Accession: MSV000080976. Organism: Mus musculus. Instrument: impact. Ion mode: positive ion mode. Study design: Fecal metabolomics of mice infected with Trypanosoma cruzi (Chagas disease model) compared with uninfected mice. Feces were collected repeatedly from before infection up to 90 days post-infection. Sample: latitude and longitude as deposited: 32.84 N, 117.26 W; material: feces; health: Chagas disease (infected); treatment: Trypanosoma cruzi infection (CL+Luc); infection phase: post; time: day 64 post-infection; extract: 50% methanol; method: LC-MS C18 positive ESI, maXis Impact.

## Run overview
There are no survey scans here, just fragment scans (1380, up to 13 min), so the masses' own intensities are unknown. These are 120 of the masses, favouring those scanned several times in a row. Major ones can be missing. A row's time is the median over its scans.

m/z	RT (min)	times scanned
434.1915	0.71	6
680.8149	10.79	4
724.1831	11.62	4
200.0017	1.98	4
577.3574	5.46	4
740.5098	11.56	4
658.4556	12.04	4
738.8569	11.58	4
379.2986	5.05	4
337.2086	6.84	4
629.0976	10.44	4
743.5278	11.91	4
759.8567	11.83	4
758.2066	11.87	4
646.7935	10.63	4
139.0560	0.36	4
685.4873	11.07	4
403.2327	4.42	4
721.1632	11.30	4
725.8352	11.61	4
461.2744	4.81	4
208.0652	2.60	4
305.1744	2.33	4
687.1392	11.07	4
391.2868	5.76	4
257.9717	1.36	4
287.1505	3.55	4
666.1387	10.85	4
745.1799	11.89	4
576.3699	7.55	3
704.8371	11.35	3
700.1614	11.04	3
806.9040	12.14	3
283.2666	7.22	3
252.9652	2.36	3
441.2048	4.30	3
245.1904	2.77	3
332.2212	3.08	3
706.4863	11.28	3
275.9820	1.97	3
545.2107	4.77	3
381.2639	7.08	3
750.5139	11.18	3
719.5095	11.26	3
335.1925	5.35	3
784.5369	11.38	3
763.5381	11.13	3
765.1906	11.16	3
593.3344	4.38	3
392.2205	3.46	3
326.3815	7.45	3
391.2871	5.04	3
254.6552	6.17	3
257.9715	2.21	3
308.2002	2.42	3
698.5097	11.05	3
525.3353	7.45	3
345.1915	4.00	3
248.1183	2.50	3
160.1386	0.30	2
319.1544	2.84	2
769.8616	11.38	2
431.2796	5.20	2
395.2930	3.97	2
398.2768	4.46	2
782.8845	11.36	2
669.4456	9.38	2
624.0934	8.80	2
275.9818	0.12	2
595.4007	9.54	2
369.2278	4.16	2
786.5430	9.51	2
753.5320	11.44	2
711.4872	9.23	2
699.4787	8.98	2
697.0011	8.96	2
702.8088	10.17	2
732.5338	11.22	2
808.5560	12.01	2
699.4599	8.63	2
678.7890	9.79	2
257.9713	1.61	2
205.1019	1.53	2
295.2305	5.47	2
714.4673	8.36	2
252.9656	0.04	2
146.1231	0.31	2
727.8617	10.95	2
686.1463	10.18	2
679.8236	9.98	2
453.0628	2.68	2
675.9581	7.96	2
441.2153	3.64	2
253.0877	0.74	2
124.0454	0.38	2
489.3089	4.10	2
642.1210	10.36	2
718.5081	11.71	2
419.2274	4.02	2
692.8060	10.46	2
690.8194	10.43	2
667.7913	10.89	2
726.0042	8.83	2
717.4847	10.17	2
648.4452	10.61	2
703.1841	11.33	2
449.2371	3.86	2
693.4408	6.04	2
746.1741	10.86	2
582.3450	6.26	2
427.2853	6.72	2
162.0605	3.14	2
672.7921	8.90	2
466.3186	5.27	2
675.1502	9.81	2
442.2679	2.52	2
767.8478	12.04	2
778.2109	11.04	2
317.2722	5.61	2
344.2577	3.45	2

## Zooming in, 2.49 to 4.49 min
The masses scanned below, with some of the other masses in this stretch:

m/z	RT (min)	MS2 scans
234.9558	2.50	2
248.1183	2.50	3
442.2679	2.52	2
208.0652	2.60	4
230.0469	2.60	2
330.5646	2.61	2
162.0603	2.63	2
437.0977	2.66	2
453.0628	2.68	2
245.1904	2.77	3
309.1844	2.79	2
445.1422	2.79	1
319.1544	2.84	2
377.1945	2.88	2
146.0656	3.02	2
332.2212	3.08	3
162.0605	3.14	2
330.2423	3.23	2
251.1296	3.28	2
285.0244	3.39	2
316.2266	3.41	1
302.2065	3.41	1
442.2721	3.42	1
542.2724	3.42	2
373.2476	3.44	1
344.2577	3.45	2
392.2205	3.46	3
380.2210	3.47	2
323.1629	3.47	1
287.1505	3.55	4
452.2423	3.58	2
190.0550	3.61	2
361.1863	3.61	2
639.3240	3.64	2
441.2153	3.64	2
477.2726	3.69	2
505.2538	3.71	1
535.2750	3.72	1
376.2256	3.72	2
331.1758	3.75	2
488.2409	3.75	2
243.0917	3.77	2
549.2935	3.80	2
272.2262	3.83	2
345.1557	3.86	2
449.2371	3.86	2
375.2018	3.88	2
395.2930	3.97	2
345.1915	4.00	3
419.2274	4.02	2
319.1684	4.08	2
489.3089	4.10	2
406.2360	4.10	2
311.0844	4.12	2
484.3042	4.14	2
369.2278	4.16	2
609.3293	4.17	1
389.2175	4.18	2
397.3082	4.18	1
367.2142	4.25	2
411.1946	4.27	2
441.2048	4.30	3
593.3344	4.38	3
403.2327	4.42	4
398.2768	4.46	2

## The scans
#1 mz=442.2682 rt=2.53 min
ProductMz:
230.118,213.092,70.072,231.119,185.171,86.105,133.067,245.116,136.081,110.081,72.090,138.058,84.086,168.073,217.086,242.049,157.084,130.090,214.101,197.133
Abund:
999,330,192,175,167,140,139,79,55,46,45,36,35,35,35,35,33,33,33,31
Likely formula C20H35N5O6 ([M+H]+, ion C20H36N5O6+).
Candidates for C20H35N5O6 [M+H]+, with the chance of each: 0.10 CCC(C)C(N)C(=O)NC(C(=O)N1CCCC1C(=O)NC(CC(N)=O)C(=O)O)C(C)C (in silico); 0.07 CC(C)CC(N)C(=O)NC(C(=O)N1CCCC1C(=O)NC(CC(N)=O)C(=O)O)C(C)C (in silico); 0.83 not listed
Annotated peaks: 133.067: C9H9O+; 213.092: C14H13O2+; 230.118: C14H16NO2+; 245.116: C10H17N2O5+

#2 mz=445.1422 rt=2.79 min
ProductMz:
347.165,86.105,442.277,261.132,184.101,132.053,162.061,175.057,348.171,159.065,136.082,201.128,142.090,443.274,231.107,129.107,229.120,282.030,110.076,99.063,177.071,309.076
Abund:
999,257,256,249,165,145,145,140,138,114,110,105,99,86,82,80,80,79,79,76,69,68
Mass differences fit H3PO4 to 347.165. Formula: undetermined. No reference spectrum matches.

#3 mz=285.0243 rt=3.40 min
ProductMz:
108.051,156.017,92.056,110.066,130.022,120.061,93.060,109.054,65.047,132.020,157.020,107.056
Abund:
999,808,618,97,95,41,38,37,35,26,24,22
Tentative composition C10H10ClN4O2S+. This scan alone may not settle the call. Some main peaks are unassigned, so the spectrum may be mixed.

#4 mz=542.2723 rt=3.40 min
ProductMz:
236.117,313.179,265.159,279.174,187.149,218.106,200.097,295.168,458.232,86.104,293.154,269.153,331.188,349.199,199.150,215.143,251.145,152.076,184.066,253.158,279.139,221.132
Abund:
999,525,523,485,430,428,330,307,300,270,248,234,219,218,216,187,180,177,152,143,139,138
Likely formula C25H39N3O10 ([M+H]+, ion C25H40N3O10+).
Candidates for C25H39N3O10 [M+H]+, with the chance of each: 0.18 CC(C)CC(NC(=O)C(NCC(=O)C(O)C(O)C(O)CO)C(C)O)C(=O)NC(Cc1ccccc1)C(=O)O (in silico); 0.03 CCC(C)C(NC(=O)C(NCC(=O)C(O)C(O)C(O)CO)C(C)O)C(=O)NC(Cc1ccccc1)C(=O)O (in silico); 0.79 not listed
Annotated peaks: 187.149: C14H19+; 199.150: C15H19+; 251.145: C18H19O+; 253.158: C13H21N2O3+; 269.153: C13H21N2O4+; 279.139: C19H19O2+; 295.168: C15H23N2O4+; 331.188: C15H27N2O6+; 349.199: C15H29N2O7+; 458.232: C24H32N3O6+

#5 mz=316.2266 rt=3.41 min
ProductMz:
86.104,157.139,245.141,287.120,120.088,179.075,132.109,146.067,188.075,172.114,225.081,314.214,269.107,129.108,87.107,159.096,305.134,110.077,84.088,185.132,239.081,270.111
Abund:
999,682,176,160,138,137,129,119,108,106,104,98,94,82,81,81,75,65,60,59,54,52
Tentative composition C15H30N3O4+. Some main peaks are unassigned, so the spectrum may be mixed.

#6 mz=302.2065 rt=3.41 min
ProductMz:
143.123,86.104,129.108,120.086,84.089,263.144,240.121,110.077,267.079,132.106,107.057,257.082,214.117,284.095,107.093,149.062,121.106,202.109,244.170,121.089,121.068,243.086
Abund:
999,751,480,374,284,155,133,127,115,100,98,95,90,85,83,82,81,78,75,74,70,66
Tentative composition C14H28N3O4+. This scan alone may not settle the call. Some main peaks are unassigned, so the spectrum may be mixed.

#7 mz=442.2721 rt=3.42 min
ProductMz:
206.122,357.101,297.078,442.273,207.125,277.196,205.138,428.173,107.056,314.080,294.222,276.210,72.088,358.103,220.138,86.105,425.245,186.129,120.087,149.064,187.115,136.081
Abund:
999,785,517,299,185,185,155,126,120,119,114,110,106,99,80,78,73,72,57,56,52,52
Tentative composition C25H36N3O4+. This scan alone may not settle the call. Some main peaks are unassigned, so the spectrum may be mixed.

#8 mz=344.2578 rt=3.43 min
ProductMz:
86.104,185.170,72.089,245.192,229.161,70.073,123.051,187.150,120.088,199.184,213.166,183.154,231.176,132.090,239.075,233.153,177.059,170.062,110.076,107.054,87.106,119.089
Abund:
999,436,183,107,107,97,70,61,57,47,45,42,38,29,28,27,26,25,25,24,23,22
Likely formula C17H33N3O4 ([M+H]+, ion C17H34N3O4+). Some main peaks are unassigned, so the spectrum may be mixed.

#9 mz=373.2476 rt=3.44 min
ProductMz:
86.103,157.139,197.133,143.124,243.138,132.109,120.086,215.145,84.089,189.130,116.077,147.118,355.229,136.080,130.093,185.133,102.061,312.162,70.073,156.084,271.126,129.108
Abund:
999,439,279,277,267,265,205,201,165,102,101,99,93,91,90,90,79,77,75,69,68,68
The ion is C17H33N4O5+. This scan alone may not settle the call. Some main peaks are unassigned, so the spectrum may be mixed.

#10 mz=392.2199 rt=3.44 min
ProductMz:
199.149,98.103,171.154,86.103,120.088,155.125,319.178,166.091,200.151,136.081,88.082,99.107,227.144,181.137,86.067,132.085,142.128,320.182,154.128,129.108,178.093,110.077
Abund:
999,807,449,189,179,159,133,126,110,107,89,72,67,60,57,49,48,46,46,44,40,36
Tentative composition C20H30N3O5+. This scan alone may not settle the call. Some main peaks are unassigned, so the spectrum may be mixed.

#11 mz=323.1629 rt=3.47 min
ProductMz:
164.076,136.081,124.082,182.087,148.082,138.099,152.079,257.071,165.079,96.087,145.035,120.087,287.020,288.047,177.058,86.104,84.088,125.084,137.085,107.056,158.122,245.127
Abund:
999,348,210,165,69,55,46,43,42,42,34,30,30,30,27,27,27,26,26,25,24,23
Tentative composition C16H23N2O5+. Some main peaks are unassigned, so the spectrum may be mixed.

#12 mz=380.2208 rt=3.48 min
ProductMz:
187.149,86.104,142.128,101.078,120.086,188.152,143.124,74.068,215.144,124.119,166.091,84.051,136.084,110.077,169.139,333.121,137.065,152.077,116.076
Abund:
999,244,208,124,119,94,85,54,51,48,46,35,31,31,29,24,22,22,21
Likely formula C19H29N3O5 ([M+H]+, ion C19H30N3O5+).
Candidates for C19H29N3O5 [M+H]+, with the chance of each: 0.12 Thr-Leu-Phe, CC(C)CC(NC(=O)C(N)C(C)O)C(=O)NC(Cc1ccccc1)C(=O)O; 0.11 Thr-Ile-Phe, CCC(C)C(NC(=O)C(N)C(C)O)C(=O)NC(Cc1ccccc1)C(=O)O; 0.77 not listed
Annotated peaks: 187.149: C14H19+; 215.144: C15H19O+

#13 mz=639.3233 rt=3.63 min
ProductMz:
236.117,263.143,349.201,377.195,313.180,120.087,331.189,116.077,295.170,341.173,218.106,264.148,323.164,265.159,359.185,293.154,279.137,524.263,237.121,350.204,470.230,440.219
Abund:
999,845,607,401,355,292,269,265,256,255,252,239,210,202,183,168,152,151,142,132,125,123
Likely formula C30H46N4O11 ([M+H]+, ion C30H47N4O11+). Likely class: Carboxylic acids and derivatives.
Candidates for C30H46N4O11 [M+H]+, with the chance of each: 0.09 CC(C)CC(NC(=O)C(NCC(=O)C(O)C(O)C(O)CO)C(C)O)C(=O)NC(Cc1ccccc1)C(=O)N1CCCC1C(=O)O (in silico); 0.09 CCC(C)C(NC(=O)C(NCC(=O)C(O)C(O)C(O)CO)C(C)O)C(=O)NC(Cc1ccccc1)C(=O)N1CCCC1C(=O)O (in silico); 0.82 not listed
Annotated peaks: 341.173: C16H25N2O6+; 524.263: C25H38N3O9+

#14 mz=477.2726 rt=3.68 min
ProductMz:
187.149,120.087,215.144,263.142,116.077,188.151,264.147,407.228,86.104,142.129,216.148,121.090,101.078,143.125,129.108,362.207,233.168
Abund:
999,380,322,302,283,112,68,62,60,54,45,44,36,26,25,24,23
Likely formula C24H36N4O6 ([M+H]+, ion C24H37N4O6+).
Candidates for C24H36N4O6 [M+H]+, with the chance of each: 0.13 CCC(C)C(NC(=O)C(N)C(C)O)C(=O)NC(Cc1ccccc1)C(=O)N1CCCC1C(=O)O (in silico); 0.08 CC(C)CC(NC(=O)C(N)C(C)O)C(=O)NC(Cc1ccccc1)C(=O)N1CCCC1C(=O)O (in silico); 0.79 not listed
Annotated peaks: 187.149: C14H19+; 215.144: C15H19O+; 263.142: C14H19N2O3+; 407.228: C20H31N4O5+ (loss of C4H6O)

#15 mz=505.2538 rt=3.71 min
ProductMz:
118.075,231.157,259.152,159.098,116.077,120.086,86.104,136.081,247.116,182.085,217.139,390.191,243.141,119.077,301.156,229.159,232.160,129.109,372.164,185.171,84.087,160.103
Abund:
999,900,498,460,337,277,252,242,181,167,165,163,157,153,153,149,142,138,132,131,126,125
Formula: undetermined. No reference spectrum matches.

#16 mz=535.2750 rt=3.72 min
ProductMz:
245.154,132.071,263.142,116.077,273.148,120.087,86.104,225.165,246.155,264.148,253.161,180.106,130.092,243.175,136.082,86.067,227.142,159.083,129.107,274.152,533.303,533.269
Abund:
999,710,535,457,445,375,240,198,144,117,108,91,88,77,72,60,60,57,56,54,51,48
Likely formula C26H38N4O8 ([M+H]+, ion C26H39N4O8+).
Annotated peaks: 225.165: C17H21+; 227.142: C11H19N2O3+; 243.175: C17H23O+; 245.154: C16H21O2+; 253.161: C18H21O+

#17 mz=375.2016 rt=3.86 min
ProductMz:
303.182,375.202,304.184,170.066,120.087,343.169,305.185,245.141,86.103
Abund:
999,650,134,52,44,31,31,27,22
Likely formula C16H32O8 ([M+Na]+, ion C16H32NaO8+).
Candidates for C16H32O8 [M+Na]+, with the chance of each: 0.10 CCCOCCOCCOCCOCCOCCOCCC(=O)O; 0.08 CC(C)OCCOCCOCCOCCOCCOCCC(=O)O; 0.82 not listed

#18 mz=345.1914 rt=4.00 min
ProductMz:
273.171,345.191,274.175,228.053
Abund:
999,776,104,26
Likely formula C15H30O7 ([M+Na]+, ion C15H30NaO7+).
Candidates for C15H30O7 [M+Na]+, with the chance of each: 0.22 CC(O)COC(C)COC(C)COC(C)COCCC(=O)O; 0.12 CC(O)COC(C)COC(C)COC(C)COC(C)C(=O)O (in silico); 0.07 CCCCOCCOCCOCCOCCOCCC(=O)O; 0.59 not listed

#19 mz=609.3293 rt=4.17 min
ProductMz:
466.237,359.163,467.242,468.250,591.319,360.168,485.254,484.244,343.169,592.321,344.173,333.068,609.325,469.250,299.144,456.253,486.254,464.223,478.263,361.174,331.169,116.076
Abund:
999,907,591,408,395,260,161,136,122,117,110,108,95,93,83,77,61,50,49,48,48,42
Likely formula C33H44N4O7 ([M+H]+, ion C33H45N4O7+).
Annotated peaks: 299.144: C22H19O+; 344.173: C16H26NO7+; 359.163: C19H23N2O5+; 361.174: C14H25N4O7+; 467.242: C28H35O6+; 468.250: C26H34N3O5+; 478.263: C29H36NO5+; 484.244: C26H34N3O6+; 485.254: C28H37O7+; 591.319: C33H43N4O6+ (loss of H2O); 609.325: C33H45N4O7+ (precursor)

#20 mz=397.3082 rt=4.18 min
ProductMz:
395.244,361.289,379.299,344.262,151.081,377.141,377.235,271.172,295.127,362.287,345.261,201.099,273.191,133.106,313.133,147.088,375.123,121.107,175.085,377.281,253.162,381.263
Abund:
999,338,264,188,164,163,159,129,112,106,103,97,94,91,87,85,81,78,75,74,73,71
Tentative composition C22H41N2O4+. The call may need more than this one scan.

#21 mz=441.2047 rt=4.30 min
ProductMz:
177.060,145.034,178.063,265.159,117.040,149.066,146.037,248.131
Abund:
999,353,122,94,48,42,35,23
Level 2: Diferuloyl putrescine | C24H28N2O6 | [M+H]+ | COc1cc(C=CC(=O)NCCCCNC(=O)C=Cc2ccc(O)c(OC)c2)ccc1O.
Annotated peaks: 248.131: C14H18NO3+; 265.159: C19H21O+

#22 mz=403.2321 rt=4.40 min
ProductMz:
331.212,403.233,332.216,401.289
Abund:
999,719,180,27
Likely formula C18H36O8 ([M+Na]+, ion C18H36NaO8+).

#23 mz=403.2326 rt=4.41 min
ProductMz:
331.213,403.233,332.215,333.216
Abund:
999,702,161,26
Likely formula C18H36O8 ([M+Na]+, ion C18H36NaO8+).

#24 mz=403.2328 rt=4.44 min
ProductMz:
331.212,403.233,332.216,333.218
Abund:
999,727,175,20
Likely formula C18H36O8 ([M+Na]+, ion C18H36NaO8+).

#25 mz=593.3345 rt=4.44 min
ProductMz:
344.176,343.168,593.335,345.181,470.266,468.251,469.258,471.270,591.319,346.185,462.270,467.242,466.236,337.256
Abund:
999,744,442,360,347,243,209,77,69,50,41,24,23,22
Likely formula C33H44N4O6 ([M+H]+, ion C33H45N4O6+).
Candidates for C33H44N4O6 [M+H]+, with the chance of each: 0.12 CCC1=C(C)C(=O)NC1CC1=NC(=Cc2[nH]c(CC3NC(=O)C(CC)C3C)c(C)c2CCC(=O)O)C(CCC(=O)O)=C1C (in silico); 0.04 CCC=C(C)C(Cc1[nH]c(C=C2N=C(CC3NC(=O)C(C)=C3CC)C(C)=C2CCC(=O)O)c(CCC(=O)O)c1C)NC=O; 0.84 not listed
Annotated peaks: 468.251: C26H34N3O5+; 469.258: C28H37O6+; 470.266: C26H36N3O5+; 593.335: C33H45N4O6+ (precursor)

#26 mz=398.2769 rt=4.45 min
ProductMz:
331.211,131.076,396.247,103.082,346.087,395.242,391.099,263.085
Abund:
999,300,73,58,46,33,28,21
Comes out with scan 22, and the two masses fit one molecule, C18H36O8, as [M+Na]+ there and [M+NH4]+ here. That would make the ion C18H40NO8+.
Annotated peaks: 331.211: C17H31O6+

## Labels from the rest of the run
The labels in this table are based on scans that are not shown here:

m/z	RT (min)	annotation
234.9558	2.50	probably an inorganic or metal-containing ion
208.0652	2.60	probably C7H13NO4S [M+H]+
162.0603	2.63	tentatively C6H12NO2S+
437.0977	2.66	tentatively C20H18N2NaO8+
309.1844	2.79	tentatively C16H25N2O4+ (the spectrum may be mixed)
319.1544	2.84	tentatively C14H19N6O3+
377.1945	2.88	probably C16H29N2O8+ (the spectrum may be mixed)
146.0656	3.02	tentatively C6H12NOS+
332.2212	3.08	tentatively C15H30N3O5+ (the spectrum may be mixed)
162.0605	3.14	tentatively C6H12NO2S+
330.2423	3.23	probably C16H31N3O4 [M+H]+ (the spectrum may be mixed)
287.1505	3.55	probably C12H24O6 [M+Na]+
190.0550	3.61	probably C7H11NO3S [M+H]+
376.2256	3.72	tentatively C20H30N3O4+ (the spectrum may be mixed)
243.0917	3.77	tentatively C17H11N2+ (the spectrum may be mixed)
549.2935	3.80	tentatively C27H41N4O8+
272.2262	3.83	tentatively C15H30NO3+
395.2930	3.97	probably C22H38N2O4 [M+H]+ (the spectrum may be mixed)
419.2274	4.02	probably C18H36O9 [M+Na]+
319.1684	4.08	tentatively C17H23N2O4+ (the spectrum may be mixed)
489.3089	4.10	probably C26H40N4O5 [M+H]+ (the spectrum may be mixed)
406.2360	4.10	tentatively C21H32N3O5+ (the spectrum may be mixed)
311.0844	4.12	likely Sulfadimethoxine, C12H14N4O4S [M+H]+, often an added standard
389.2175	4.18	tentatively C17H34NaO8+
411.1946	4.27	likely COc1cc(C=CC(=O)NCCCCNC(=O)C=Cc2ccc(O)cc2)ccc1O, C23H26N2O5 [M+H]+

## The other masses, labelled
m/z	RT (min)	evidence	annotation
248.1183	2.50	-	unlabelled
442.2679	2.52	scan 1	probably C20H35N5O6 [M+H]+
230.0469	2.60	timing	probably [M+Na]+ of the molecule that gives 208.0652 (C7H13NO4S)
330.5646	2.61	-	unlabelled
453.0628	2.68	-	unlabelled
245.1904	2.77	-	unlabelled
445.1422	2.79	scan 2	unlabelled
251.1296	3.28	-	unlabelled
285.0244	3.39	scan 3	tentatively C10H10ClN4O2S+ (the spectrum may be mixed)
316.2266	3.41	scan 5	tentatively C15H30N3O4+ (the spectrum may be mixed)
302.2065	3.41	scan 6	tentatively C14H28N3O4+ (the spectrum may be mixed)
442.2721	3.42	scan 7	tentatively C25H36N3O4+ (the spectrum may be mixed)
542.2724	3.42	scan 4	probably C25H39N3O10 [M+H]+
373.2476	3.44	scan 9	probably C17H33N4O5+ (the spectrum may be mixed)
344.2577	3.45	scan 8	probably C17H33N3O4 [M+H]+ (the spectrum may be mixed)
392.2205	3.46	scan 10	tentatively C20H30N3O5+ (the spectrum may be mixed)
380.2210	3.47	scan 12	probably C19H29N3O5 [M+H]+
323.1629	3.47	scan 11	tentatively C16H23N2O5+ (the spectrum may be mixed)
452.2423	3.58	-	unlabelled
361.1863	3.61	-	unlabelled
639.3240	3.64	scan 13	probably C30H46N4O11 [M+H]+
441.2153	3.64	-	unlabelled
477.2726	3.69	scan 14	probably C24H36N4O6 [M+H]+
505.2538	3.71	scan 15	unlabelled
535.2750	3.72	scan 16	probably C26H38N4O8 [M+H]+
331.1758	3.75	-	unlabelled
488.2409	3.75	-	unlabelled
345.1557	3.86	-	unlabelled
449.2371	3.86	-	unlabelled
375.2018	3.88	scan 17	probably C16H32O8 [M+Na]+
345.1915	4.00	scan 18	probably C15H30O7 [M+Na]+
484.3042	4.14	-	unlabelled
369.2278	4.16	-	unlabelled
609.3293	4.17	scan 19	probably C33H44N4O7 [M+H]+
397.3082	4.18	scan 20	tentatively C22H41N2O4+
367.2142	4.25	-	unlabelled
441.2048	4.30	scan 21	putatively Diferuloyl putrescine, C24H28N2O6 [M+H]+
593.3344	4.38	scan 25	probably C33H44N4O6 [M+H]+
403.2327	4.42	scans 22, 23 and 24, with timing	probably [M+Na]+ of the molecule that gives 398.2768 (C18H36O8)
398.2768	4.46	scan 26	probably C18H36O8 [M+NH4]+

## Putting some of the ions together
- At 2.60 min, 2 masses probably come from one molecule, C7H13NO4S: 208.0652 [M+H]+ and 230.0469 [M+Na]+.
- At 4.46 min, 2 masses probably come from one molecule, C18H36O8: 398.2768 [M+NH4]+ and 403.2327 [M+Na]+.